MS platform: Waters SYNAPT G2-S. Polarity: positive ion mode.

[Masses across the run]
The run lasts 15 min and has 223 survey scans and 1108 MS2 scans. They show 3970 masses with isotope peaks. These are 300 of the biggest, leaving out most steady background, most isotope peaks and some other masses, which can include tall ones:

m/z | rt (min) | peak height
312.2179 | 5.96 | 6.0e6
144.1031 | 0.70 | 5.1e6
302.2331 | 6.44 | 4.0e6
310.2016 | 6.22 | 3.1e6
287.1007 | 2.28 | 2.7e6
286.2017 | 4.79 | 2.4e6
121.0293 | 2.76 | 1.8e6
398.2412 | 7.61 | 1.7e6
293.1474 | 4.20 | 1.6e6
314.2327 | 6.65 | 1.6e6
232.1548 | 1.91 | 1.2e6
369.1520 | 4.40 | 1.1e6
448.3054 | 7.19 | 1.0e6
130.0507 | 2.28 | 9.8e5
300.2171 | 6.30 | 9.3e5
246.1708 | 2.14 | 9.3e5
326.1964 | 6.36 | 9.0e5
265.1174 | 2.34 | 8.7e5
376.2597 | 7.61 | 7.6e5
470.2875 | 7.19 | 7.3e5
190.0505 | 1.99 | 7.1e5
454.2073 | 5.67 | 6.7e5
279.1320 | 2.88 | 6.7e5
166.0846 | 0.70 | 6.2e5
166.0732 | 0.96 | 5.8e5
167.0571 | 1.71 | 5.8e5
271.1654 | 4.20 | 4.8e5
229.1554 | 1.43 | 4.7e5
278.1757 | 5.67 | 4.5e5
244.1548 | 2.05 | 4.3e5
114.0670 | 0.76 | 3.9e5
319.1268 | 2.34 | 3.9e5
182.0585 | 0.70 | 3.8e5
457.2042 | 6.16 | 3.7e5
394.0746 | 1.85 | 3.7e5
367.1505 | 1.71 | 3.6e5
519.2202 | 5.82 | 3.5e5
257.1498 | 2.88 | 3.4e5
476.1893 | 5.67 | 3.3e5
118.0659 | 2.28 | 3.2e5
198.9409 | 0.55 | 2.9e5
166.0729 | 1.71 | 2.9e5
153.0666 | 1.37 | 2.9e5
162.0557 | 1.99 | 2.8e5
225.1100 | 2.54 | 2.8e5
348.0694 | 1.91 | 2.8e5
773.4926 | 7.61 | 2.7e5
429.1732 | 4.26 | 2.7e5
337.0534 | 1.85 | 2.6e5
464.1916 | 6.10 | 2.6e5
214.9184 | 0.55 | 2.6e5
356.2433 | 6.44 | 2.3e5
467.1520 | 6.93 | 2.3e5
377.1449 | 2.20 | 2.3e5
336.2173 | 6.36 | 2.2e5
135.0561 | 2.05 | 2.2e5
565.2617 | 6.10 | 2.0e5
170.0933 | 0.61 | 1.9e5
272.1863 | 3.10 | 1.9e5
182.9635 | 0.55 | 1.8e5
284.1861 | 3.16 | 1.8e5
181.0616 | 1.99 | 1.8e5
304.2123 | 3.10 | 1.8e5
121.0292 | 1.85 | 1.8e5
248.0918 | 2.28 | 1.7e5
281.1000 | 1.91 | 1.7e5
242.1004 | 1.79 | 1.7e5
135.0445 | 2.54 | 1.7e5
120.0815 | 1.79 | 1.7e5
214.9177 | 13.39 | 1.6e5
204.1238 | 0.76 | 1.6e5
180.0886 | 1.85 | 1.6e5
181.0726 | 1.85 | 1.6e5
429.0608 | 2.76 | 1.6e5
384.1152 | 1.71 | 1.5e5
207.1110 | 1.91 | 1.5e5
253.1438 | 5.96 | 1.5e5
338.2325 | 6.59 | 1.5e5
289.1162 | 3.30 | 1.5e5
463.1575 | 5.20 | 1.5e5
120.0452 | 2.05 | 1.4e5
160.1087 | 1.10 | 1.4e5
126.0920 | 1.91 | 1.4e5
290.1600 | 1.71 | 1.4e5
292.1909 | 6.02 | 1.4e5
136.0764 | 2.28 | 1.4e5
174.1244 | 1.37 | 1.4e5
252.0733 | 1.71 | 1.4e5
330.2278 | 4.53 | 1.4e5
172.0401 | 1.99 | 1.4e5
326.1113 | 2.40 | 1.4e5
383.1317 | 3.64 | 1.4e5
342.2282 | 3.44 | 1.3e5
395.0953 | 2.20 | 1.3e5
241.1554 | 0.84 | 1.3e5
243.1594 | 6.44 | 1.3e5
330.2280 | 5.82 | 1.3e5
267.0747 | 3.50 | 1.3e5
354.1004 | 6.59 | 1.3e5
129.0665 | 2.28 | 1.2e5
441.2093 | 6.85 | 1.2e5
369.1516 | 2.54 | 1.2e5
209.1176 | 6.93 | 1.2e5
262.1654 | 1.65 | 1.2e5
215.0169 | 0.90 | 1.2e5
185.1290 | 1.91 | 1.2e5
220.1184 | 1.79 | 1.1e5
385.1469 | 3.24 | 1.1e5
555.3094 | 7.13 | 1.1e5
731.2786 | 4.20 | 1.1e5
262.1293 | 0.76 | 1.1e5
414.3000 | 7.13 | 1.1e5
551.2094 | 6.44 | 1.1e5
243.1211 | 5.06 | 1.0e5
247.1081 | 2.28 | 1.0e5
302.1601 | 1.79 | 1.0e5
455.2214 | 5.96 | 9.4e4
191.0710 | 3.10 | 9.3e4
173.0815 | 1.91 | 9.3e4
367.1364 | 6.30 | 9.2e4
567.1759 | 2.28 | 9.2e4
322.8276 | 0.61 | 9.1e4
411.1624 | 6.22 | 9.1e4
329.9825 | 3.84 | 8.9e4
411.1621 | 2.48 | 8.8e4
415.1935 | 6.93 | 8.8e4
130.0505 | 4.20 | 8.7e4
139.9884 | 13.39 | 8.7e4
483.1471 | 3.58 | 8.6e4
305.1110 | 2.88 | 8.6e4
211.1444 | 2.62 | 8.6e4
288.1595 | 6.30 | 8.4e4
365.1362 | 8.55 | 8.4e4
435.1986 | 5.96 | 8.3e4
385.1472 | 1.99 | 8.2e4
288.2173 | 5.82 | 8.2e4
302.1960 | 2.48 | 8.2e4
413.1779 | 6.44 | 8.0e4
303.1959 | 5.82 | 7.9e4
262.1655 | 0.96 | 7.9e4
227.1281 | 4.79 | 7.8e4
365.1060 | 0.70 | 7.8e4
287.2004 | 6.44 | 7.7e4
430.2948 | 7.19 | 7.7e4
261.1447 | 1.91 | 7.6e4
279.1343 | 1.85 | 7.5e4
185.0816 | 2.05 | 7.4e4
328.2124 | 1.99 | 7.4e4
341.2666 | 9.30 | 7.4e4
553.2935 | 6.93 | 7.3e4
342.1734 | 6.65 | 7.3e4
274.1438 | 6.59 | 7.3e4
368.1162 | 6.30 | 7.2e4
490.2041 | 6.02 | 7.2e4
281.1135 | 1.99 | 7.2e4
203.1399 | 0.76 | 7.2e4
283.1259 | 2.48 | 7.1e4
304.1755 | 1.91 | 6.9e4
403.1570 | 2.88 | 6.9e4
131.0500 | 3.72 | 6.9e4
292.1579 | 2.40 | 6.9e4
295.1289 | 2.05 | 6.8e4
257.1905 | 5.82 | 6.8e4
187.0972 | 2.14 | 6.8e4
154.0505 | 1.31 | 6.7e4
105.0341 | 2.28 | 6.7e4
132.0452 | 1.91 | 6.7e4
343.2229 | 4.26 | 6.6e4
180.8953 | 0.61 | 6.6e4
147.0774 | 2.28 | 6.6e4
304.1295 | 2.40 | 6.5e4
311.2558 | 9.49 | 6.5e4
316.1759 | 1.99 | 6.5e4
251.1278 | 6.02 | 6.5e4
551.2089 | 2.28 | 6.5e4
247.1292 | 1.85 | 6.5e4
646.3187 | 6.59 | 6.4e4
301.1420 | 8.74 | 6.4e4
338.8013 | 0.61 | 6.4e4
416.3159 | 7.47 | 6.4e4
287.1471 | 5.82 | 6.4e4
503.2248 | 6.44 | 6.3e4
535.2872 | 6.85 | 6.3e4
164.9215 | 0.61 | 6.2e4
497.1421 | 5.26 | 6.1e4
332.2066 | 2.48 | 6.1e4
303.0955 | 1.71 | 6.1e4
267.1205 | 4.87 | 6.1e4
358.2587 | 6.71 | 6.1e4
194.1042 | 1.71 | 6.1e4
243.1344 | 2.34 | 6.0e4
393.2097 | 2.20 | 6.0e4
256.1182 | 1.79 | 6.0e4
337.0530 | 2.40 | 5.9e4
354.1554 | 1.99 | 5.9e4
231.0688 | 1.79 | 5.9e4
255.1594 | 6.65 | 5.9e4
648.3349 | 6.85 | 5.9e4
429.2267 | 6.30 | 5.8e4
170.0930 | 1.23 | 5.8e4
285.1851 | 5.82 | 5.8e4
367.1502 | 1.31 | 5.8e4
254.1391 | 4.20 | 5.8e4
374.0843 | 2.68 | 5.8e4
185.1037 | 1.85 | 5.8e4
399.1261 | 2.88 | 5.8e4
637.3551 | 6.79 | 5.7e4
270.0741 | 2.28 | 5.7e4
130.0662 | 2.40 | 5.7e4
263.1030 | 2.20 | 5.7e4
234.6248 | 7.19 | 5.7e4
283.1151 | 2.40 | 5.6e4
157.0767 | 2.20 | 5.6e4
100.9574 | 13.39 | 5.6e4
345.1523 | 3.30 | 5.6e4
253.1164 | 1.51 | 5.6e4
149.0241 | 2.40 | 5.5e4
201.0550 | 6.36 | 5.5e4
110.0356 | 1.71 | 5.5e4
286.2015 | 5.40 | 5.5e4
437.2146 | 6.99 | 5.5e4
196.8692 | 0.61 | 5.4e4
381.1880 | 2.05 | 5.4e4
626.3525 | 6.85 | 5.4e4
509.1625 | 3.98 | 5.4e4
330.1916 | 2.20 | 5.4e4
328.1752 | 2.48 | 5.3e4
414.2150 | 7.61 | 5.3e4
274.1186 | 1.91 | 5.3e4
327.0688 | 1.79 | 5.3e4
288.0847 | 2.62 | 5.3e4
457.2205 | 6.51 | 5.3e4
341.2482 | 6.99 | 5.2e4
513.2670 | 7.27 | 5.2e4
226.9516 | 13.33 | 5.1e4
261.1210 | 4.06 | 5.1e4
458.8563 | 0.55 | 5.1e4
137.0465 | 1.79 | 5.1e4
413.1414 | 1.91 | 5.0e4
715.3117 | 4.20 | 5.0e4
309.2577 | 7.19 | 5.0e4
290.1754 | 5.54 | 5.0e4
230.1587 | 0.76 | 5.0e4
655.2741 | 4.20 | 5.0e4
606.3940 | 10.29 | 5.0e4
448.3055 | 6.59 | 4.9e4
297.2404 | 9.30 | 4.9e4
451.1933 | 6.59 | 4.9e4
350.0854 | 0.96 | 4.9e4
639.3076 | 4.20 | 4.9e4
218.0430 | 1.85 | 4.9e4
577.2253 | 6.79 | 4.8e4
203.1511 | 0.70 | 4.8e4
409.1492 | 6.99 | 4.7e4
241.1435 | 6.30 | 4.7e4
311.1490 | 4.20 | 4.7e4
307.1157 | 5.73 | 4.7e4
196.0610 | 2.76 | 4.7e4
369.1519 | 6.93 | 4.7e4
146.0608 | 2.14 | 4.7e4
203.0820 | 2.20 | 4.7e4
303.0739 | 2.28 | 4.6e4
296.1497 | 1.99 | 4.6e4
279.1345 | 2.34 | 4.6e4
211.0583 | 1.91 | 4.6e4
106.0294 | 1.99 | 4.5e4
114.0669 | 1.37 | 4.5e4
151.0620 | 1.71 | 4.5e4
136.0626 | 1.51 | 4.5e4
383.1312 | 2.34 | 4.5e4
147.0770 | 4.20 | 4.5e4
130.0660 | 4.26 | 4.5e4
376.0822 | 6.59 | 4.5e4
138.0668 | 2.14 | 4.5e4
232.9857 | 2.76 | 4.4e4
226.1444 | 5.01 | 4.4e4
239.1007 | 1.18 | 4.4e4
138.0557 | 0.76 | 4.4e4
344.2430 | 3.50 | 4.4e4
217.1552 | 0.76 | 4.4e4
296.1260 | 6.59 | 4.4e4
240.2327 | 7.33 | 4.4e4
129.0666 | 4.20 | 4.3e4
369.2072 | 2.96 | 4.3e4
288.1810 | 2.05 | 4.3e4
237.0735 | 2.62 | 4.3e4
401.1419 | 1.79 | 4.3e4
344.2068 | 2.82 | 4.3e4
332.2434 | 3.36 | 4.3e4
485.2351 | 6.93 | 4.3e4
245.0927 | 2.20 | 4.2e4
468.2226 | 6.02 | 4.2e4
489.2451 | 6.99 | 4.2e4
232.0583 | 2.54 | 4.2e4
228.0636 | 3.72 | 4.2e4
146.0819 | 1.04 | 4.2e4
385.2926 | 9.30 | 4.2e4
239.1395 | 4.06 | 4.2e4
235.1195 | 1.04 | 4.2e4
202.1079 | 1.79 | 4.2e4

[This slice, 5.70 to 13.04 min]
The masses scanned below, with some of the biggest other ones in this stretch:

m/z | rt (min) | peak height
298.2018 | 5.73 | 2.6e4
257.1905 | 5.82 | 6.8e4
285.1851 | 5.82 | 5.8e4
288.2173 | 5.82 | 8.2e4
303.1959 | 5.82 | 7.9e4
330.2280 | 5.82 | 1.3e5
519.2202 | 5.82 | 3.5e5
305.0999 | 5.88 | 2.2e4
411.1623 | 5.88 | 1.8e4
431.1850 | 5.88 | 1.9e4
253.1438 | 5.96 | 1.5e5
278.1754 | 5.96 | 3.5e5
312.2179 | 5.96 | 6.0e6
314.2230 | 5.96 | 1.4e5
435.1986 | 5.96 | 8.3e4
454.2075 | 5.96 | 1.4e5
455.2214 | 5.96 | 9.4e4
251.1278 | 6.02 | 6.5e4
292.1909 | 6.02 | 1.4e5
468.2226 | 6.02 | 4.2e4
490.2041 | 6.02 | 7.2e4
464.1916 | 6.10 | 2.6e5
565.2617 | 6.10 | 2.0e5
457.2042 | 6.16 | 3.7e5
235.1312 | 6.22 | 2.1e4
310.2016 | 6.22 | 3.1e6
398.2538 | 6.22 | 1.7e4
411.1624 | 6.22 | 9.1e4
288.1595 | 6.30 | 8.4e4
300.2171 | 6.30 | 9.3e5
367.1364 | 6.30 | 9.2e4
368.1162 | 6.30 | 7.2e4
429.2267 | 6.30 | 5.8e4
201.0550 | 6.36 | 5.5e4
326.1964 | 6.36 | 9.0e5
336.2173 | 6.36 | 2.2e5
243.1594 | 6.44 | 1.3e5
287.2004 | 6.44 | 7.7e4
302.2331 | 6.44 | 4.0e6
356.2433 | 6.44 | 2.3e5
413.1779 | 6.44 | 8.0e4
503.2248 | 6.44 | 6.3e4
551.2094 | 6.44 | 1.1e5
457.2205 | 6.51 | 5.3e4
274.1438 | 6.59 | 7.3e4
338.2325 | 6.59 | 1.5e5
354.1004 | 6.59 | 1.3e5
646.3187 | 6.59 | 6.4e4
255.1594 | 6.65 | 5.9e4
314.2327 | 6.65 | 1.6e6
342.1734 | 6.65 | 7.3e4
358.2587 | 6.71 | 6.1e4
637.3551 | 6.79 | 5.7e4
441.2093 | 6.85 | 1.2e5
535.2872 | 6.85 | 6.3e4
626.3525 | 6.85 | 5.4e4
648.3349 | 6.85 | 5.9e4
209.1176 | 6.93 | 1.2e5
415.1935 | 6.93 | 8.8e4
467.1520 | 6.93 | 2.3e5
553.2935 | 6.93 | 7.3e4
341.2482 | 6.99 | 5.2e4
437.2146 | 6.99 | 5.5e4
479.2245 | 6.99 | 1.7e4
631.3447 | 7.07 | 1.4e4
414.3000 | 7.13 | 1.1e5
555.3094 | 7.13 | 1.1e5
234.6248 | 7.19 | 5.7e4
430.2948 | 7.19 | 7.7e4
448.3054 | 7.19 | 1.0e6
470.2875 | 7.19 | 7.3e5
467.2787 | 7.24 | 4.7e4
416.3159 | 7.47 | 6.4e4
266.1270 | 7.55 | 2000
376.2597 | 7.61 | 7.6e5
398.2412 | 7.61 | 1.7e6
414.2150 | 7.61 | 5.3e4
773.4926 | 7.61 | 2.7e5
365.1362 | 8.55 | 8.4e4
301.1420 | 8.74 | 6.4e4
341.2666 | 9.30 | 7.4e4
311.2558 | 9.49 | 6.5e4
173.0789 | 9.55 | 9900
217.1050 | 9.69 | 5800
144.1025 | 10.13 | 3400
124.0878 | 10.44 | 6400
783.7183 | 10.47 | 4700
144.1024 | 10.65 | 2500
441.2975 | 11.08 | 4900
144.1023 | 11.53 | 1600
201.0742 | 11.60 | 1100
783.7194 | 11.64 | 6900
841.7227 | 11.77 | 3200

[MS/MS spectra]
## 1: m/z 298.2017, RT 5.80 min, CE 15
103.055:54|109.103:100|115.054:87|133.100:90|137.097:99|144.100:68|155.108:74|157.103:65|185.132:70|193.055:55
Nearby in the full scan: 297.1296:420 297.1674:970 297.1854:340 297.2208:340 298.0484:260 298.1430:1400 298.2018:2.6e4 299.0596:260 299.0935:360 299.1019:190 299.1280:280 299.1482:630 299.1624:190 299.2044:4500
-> Tentative composition C16H28NO4+. This scan alone may not settle the call. Much of the strong signal is not assigned to this ion.

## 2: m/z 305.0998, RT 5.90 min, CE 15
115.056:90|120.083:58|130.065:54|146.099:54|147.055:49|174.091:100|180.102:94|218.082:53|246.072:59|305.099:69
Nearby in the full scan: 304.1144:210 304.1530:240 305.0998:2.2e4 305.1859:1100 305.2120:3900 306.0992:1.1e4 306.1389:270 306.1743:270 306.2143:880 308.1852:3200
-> Small ions: 130.065 C9H8N+.

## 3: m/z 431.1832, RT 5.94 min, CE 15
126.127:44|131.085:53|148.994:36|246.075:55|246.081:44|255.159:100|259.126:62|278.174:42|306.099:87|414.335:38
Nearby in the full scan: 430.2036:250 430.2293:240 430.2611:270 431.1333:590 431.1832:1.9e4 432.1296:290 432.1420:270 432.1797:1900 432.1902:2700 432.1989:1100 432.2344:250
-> Tentative composition C22H27N2O7+. This scan alone may not settle the call.
Peaks:
  126.127 C8H16N+
  131.085 C10H11+
  246.075 C13H12NO4+
  255.159 C14H23O4+
  278.174 C16H24NO3+
  306.099 C15H16NO6+

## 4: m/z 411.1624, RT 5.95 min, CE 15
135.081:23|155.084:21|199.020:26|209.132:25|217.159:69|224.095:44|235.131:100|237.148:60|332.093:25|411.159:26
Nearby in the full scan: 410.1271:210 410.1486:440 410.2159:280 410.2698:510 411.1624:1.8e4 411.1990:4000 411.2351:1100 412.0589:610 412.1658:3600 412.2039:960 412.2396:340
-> Precursor loses C6H8O6 to 235.131.

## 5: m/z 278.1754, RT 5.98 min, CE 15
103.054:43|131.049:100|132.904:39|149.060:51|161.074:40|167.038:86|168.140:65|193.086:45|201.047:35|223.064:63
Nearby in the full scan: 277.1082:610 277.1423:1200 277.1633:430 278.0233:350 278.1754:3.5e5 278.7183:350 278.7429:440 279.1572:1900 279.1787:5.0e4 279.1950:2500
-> Tentative composition C16H24NO3+. Much of the strong signal is not assigned to this ion.

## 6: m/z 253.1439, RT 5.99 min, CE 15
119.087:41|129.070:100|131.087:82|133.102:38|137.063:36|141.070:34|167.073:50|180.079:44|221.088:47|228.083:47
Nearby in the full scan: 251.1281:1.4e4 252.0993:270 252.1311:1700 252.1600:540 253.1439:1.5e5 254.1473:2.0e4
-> Tentative composition C14H21O4+. Much of the strong signal is not assigned to this ion.

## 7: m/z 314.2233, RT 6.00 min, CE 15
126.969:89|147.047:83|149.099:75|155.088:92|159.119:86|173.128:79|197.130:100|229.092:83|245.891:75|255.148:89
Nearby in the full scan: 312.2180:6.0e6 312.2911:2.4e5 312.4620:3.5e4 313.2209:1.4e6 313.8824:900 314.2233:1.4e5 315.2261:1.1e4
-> Tentative composition C17H30NO4+. The selected precursor is its M+2 isotope peak.

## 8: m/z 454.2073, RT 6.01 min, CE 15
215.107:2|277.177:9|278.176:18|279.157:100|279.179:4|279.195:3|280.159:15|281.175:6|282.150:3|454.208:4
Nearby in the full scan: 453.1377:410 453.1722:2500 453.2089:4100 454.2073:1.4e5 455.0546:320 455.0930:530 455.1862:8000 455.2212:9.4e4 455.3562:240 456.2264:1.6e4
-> Ion formula C22H32NO9+; adduct and structure open. This scan alone may not settle the call.

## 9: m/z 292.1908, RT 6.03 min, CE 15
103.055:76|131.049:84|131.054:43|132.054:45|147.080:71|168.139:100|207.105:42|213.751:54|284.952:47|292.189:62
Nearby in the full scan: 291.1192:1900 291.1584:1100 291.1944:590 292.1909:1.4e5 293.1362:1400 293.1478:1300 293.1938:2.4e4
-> Tentative composition C17H26NO3+. Much of the strong signal is not assigned to this ion.

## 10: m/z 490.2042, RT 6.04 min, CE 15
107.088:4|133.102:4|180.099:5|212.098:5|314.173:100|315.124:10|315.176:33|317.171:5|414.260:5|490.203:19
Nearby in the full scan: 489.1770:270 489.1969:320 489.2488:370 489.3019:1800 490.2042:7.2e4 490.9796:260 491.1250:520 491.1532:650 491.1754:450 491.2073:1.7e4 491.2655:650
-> Likely formula C23H33NO9 ([M+Na]+, ion C23H33NNaO9+). Another ion of the same compound would help confirm this.
Peaks:
  133.102 C10H13+
  180.099 C8H15NNaO2+
  314.173 C17H25NNaO3+
  315.124 C18H19O5+
  317.171 C17H26NaO4+
  490.203 precursor

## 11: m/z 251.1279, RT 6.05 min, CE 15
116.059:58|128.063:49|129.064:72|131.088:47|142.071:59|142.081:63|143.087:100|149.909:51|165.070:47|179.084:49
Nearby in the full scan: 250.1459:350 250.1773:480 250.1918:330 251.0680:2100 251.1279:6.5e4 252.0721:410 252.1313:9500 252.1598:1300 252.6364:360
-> Ion formula C14H19O4+; adduct and structure open. Much of the strong signal is not assigned to this ion.

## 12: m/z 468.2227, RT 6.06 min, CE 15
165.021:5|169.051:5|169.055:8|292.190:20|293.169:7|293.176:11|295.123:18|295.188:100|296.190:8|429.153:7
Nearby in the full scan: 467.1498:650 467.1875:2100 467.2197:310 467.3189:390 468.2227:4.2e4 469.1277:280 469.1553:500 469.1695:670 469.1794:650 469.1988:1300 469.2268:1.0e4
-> Appears at about the same time as scan 10, and the two masses fit one molecule, C23H33NO9, as [M+Na]+ there and [M+H]+ here. That would make the ion C23H34NO9+.

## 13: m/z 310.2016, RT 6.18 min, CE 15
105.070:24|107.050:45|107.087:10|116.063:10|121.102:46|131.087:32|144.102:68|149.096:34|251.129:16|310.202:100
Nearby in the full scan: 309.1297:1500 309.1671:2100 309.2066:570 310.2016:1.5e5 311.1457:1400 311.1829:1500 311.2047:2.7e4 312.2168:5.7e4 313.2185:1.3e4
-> A weak lead: CAR 10:3, C17H27NO4, [M+H]+.
Peaks:
  105.070 C8H9+
  107.050 C7H7O+
  107.087 C8H11+
  121.102 C9H13+
  131.087 C10H11+
  144.102 C7H14NO2+
  149.096 C10H13O+
  251.129 C14H19O4+
  310.202 precursor

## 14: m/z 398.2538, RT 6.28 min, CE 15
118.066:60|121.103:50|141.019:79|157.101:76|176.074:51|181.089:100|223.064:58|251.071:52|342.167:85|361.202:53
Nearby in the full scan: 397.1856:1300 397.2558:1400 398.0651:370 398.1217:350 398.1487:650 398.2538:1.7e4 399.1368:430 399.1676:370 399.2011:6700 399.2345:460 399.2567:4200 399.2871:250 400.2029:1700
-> Tentative composition C21H36NO6+. Much of the strong signal is not assigned to this ion.

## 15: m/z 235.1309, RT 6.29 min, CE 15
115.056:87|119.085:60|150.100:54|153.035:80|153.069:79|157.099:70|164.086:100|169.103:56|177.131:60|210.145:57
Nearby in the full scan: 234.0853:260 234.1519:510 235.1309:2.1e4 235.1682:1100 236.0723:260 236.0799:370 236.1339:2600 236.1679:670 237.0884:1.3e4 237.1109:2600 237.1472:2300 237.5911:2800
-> Unknown.

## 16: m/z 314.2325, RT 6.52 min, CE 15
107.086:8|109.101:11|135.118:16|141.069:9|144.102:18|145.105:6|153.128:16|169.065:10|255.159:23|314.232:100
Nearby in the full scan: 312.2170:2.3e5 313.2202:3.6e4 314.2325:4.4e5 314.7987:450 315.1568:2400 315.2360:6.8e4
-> Ion formula C17H32NO4+; adduct and structure open.
Peaks:
  107.086 C8H11+
  109.101 C8H13+
  135.118 C10H15+
  141.069 C11H9+
  144.102 C7H14NO2+
  153.128 C10H17O+
  255.159 C14H23O4+
  314.232 precursor

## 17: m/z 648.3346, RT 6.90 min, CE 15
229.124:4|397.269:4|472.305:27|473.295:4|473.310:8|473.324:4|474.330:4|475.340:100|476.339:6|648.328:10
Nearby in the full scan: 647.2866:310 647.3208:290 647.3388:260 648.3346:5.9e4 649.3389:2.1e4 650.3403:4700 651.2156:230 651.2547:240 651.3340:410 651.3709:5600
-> Likely formula C32H51NO11 ([M+Na]+, ion C32H51NNaO11+).
Peaks:
  397.269 C24H38NaO3+
  472.305 C26H43NNaO5+
  648.328 precursor
Structure candidates for C32H51NO11 [M+Na]+, most likely first:
  CC(CCC(=O)NCC(=O)O)C1CCC2C3CCC4CC(OC5OC(C(=O)O)C(O)C(O)C5O)CCC4(C)C3CC(O)C12C (in silico), p=0.09
  Glycochenodeoxycholic acid 3-glucuronide, CC(CCC(=O)NCC(=O)O)C1CCC2C3C(O)CC4CC(OC5OC(C(=O)O)C(O)C(O)C5O)CCC4(C)C3CCC12C, p=0.06
  not listed, p=0.85

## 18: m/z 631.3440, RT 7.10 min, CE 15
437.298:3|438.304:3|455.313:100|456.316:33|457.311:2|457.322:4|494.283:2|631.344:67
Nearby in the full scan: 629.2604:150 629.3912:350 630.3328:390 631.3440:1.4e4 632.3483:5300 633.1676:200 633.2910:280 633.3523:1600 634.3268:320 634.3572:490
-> Likely formula C33H52O10 ([M+Na]+, ion C33H52NaO10+). Class: Steroids and steroid derivatives.
Peaks:
  455.313 C27H44NaO4+
  631.344 precursor

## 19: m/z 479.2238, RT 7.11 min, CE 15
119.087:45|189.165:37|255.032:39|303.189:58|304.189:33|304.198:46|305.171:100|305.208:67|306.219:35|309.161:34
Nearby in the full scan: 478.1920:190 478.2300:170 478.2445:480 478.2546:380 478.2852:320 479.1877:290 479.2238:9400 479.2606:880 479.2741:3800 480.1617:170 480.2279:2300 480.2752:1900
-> Unknown.

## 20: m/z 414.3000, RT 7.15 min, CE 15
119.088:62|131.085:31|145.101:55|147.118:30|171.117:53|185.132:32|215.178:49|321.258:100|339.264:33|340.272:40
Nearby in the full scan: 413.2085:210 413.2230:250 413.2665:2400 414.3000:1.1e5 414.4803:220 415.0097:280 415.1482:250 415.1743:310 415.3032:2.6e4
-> [M+H-2H2O]+ of C26H43NO5; probably glycodeoxycholic acid, CC(CCC(=O)NCC(=O)O)C1CCC2C3CCC4CC(O)CCC4(C)C3CC(O)C12C or a near isomer.
Peaks:
  131.085 C10H11+
  145.101 C11H13+
  147.118 C11H15+
  171.117 C13H15+
  185.132 C14H17+
  215.178 C16H23+
  321.258 C24H33+
Structure candidates, most likely first:
  glycodeoxycholic acid, CC(CCC(=O)NCC(=O)O)C1CCC2C3CCC4CC(O)CCC4(C)C3CC(O)C12C as [M+H-2H2O]+, p=0.44
  Glycoursodeoxycholic acid, CC(CCC(=O)NCC(=O)O)C1CCC2C3C(O)CC4CC(O)CCC4(C)C3CCC12C as [M+H-2H2O]+, p=0.05
  CC(CCC(=O)NCC(=O)O)C1CCC2C3CC=C4CC(O)CCC4(C)C3CCC12C as [M+H-H2O]+, p=0.04
  not listed, p=0.47

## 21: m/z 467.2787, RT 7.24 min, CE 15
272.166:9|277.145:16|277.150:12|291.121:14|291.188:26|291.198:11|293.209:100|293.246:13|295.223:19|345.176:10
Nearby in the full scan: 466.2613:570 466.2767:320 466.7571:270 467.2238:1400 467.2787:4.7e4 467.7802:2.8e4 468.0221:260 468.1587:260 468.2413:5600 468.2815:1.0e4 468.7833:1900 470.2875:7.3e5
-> Unknown.

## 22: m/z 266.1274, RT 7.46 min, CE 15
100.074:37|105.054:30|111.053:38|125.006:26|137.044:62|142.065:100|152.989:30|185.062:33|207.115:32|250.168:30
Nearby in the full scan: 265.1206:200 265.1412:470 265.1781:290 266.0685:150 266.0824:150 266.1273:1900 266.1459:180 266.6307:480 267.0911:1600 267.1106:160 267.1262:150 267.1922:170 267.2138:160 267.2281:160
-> Small ions: 142.065 C10H8N+, 105.054 C4H9O3+. The spectrum may be mixed.

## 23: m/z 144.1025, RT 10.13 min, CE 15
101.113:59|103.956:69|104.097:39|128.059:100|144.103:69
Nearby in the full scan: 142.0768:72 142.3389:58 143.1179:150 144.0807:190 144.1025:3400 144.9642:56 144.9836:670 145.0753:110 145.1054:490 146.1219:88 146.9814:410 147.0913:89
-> Tentative composition C7H14NO2+. Much of the strong signal is not assigned to this ion.

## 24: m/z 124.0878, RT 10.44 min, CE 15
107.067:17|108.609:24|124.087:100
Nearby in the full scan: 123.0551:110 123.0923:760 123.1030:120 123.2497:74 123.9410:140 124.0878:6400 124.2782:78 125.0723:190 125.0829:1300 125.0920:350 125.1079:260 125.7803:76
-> Tentative composition C6H10N3+. This scan alone may not settle the call.

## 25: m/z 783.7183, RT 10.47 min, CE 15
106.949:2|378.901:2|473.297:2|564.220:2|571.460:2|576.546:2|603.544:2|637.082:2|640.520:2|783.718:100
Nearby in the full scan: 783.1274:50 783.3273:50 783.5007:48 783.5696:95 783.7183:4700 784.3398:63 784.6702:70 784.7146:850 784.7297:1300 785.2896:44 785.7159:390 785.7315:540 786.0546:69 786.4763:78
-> Tentative composition C47H95N2O6+. Another ion of the same compound would help confirm this.

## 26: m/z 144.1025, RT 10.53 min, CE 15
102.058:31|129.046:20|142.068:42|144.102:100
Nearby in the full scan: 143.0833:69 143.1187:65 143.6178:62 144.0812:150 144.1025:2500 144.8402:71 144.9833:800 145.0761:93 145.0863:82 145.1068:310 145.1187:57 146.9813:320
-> Tentative composition C7H14NO2+.

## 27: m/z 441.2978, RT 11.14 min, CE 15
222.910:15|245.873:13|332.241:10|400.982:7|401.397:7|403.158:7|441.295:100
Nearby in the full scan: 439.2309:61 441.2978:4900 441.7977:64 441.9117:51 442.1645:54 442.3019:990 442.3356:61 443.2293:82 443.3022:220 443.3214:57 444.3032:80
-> Ion formula C26H42NaO4+; adduct and structure open. Another ion of the same compound would help confirm this.

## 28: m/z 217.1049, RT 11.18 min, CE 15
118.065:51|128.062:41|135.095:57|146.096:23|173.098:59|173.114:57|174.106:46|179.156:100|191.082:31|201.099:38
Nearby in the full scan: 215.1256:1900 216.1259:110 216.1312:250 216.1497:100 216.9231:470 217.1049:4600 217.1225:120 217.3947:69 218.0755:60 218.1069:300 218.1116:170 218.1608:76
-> Precursor loses CO2 to 173.114. Small ions: 118.065 C8H8N+.

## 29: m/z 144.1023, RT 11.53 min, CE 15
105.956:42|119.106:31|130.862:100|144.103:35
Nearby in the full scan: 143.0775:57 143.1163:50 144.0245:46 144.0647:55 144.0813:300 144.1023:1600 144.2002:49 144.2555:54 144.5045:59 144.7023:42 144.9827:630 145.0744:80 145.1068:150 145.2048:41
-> Tentative composition C7H14NO2+. Much of the strong signal is not assigned to this ion.

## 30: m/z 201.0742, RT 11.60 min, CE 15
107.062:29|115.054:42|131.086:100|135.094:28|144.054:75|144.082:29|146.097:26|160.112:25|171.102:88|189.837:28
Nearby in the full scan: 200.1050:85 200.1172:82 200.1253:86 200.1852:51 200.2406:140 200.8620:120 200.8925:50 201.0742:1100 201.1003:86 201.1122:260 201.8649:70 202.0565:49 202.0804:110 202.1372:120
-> Small ions: 115.054 C9H7+.

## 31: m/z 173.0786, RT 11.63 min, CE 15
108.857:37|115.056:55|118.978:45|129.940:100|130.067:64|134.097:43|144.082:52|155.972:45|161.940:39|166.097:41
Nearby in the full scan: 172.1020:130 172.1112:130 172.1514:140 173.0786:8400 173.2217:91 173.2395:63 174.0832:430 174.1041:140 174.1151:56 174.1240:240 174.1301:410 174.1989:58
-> Not annotated.

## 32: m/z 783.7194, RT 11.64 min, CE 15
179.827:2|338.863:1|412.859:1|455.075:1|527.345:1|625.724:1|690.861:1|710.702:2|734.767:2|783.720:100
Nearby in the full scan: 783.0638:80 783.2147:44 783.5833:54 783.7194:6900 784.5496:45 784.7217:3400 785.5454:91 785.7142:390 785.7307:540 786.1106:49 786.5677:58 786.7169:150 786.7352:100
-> Tentative composition C47H95N2O6+. Another ion of the same compound would help confirm this.

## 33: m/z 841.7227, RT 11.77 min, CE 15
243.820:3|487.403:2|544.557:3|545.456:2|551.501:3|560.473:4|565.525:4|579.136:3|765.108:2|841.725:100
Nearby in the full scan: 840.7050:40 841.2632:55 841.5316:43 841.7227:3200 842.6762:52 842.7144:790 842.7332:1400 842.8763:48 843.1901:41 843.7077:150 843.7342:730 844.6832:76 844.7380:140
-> Tentative composition C52H98NaO6+. Another ion of the same compound would help confirm this.

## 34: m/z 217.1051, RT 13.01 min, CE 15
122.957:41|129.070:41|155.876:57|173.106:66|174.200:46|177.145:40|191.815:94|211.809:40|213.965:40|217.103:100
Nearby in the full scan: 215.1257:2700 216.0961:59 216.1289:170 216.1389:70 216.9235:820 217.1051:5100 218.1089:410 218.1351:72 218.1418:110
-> Small ions: 129.070 C10H9+.

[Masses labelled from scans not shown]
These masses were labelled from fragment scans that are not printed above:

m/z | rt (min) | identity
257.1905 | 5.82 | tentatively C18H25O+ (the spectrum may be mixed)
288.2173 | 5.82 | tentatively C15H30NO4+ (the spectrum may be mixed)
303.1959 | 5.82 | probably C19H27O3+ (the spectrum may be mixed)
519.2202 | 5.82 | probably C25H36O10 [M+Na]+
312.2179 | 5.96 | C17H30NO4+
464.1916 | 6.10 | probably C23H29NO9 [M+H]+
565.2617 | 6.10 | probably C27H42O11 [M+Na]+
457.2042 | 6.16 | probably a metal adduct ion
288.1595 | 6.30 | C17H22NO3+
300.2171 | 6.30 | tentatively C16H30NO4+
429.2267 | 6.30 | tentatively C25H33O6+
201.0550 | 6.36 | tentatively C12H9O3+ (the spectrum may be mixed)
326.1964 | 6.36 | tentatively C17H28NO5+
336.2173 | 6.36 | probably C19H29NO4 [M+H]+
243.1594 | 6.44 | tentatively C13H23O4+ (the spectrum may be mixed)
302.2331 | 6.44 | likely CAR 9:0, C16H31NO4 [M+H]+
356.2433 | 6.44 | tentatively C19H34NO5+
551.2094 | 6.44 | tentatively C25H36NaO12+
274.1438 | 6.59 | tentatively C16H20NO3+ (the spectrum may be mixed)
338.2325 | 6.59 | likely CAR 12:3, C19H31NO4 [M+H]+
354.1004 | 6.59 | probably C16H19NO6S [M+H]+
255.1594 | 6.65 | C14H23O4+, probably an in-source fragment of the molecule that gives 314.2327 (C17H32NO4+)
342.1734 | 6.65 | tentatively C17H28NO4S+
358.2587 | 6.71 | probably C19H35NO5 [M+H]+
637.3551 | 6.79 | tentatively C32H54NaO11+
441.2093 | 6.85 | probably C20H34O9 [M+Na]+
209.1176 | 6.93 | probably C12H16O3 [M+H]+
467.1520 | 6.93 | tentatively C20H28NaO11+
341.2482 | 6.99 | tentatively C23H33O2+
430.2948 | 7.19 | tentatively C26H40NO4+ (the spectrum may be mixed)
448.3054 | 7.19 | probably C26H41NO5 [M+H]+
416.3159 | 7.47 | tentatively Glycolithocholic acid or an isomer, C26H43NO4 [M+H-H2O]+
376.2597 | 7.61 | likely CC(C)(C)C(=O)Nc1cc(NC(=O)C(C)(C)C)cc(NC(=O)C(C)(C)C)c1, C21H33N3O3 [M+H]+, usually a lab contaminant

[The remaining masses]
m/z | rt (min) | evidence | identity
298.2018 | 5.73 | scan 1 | tentatively C16H28NO4+ (the spectrum may be mixed)
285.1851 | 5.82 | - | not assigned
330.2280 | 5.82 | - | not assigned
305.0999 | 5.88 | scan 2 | not assigned
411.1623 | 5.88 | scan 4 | not assigned
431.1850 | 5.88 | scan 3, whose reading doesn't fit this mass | not assigned
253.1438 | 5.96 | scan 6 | tentatively C14H21O4+ (the spectrum may be mixed)
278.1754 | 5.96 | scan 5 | tentatively C16H24NO3+ (the spectrum may be mixed)
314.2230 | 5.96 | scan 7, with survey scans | probably an isotope peak of 312.2179
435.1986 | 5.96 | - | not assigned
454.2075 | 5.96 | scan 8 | probably C22H32NO9+
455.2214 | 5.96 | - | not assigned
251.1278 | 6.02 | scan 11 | probably C14H19O4+ (the spectrum may be mixed)
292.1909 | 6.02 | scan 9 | tentatively C17H26NO3+ (the spectrum may be mixed)
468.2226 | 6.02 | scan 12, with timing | probably [M+H]+ of the molecule that gives 490.2041 (C23H33NO9)
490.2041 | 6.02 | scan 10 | probably C23H33NO9 [M+Na]+
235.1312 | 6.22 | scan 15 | not assigned
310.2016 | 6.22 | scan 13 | tentatively CAR 10:3, C17H27NO4 [M+H]+
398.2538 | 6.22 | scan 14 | tentatively C21H36NO6+ (the spectrum may be mixed)
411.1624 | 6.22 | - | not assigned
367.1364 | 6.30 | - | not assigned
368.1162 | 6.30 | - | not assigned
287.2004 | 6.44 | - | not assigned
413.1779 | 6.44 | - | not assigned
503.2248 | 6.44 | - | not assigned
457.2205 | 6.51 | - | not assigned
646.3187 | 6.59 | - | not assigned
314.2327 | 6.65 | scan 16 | C17H32NO4+
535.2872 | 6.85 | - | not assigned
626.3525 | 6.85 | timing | probably [M+H]+ of the molecule that gives 648.3349 (C32H51NO11)
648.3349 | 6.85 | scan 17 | probably C32H51NO11 [M+Na]+
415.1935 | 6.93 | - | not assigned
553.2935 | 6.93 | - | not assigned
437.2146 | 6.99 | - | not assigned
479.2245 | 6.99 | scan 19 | not assigned
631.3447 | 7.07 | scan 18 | probably C33H52O10 [M+Na]+
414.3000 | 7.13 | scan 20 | likely glycodeoxycholic acid or an isomer, C26H43NO5 [M+H-2H2O]+
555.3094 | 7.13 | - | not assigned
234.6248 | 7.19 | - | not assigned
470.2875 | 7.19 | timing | probably [M+Na]+ of the molecule that gives 448.3054 (C26H41NO5)
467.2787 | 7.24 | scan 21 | not assigned
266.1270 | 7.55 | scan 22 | not assigned
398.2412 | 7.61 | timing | probably [M+Na]+ of the molecule that gives 376.2597 (C21H33N3O3), usually a lab contaminant
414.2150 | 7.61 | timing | probably [M+K]+ of the molecule that gives 376.2597 (C21H33N3O3), usually a lab contaminant
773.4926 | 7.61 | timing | probably [2M+Na]+ of the molecule that gives 376.2597 (C21H33N3O3), usually a lab contaminant
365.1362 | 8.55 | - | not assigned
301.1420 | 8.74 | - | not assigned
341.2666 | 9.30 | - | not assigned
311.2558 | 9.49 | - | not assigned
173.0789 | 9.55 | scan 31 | not assigned
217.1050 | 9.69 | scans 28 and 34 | not assigned
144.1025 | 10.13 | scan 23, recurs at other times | tentatively C7H14NO2+ (the spectrum may be mixed) (perhaps background, or a peak's tail)
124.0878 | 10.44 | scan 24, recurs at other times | tentatively C6H10N3+ (perhaps background, or a peak's tail)
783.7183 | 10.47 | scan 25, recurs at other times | tentatively C47H95N2O6+ (perhaps background, or a peak's tail)
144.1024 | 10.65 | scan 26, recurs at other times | tentatively C7H14NO2+ (perhaps background, or a peak's tail)
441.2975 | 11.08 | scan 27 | probably C26H42NaO4+
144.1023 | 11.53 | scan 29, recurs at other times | tentatively C7H14NO2+ (the spectrum may be mixed) (perhaps background, or a peak's tail)
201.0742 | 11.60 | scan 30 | not assigned
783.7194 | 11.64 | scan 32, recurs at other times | tentatively C47H95N2O6+ (perhaps background, or a peak's tail)
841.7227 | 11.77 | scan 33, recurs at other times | tentatively C52H98NaO6+ (perhaps background, or a peak's tail)

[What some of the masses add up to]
- At 6.02 min, 2 masses probably come from one molecule, C23H33NO9: 490.2041 [M+Na]+ and 468.2226 [M+H]+.
- At 6.85 min, 2 masses probably come from one molecule, C32H51NO11: 648.3349 [M+Na]+ and 626.3525 [M+H]+.
- At 7.19 min, 2 masses probably come from one molecule, C26H41NO5: 448.3054 [M+H]+ and 470.2875 [M+Na]+.
- At 7.61 min, 4 masses probably come from one molecule, likely CC(C)(C)C(=O)Nc1cc(NC(=O)C(C)(C)C)cc(NC(=O)C(C)(C)C)c1 (C21H33N3O3), usually a lab contaminant: 376.2597 [M+H]+, 398.2412 [M+Na]+, 414.2150 [M+K]+ and 773.4926 [2M+Na]+.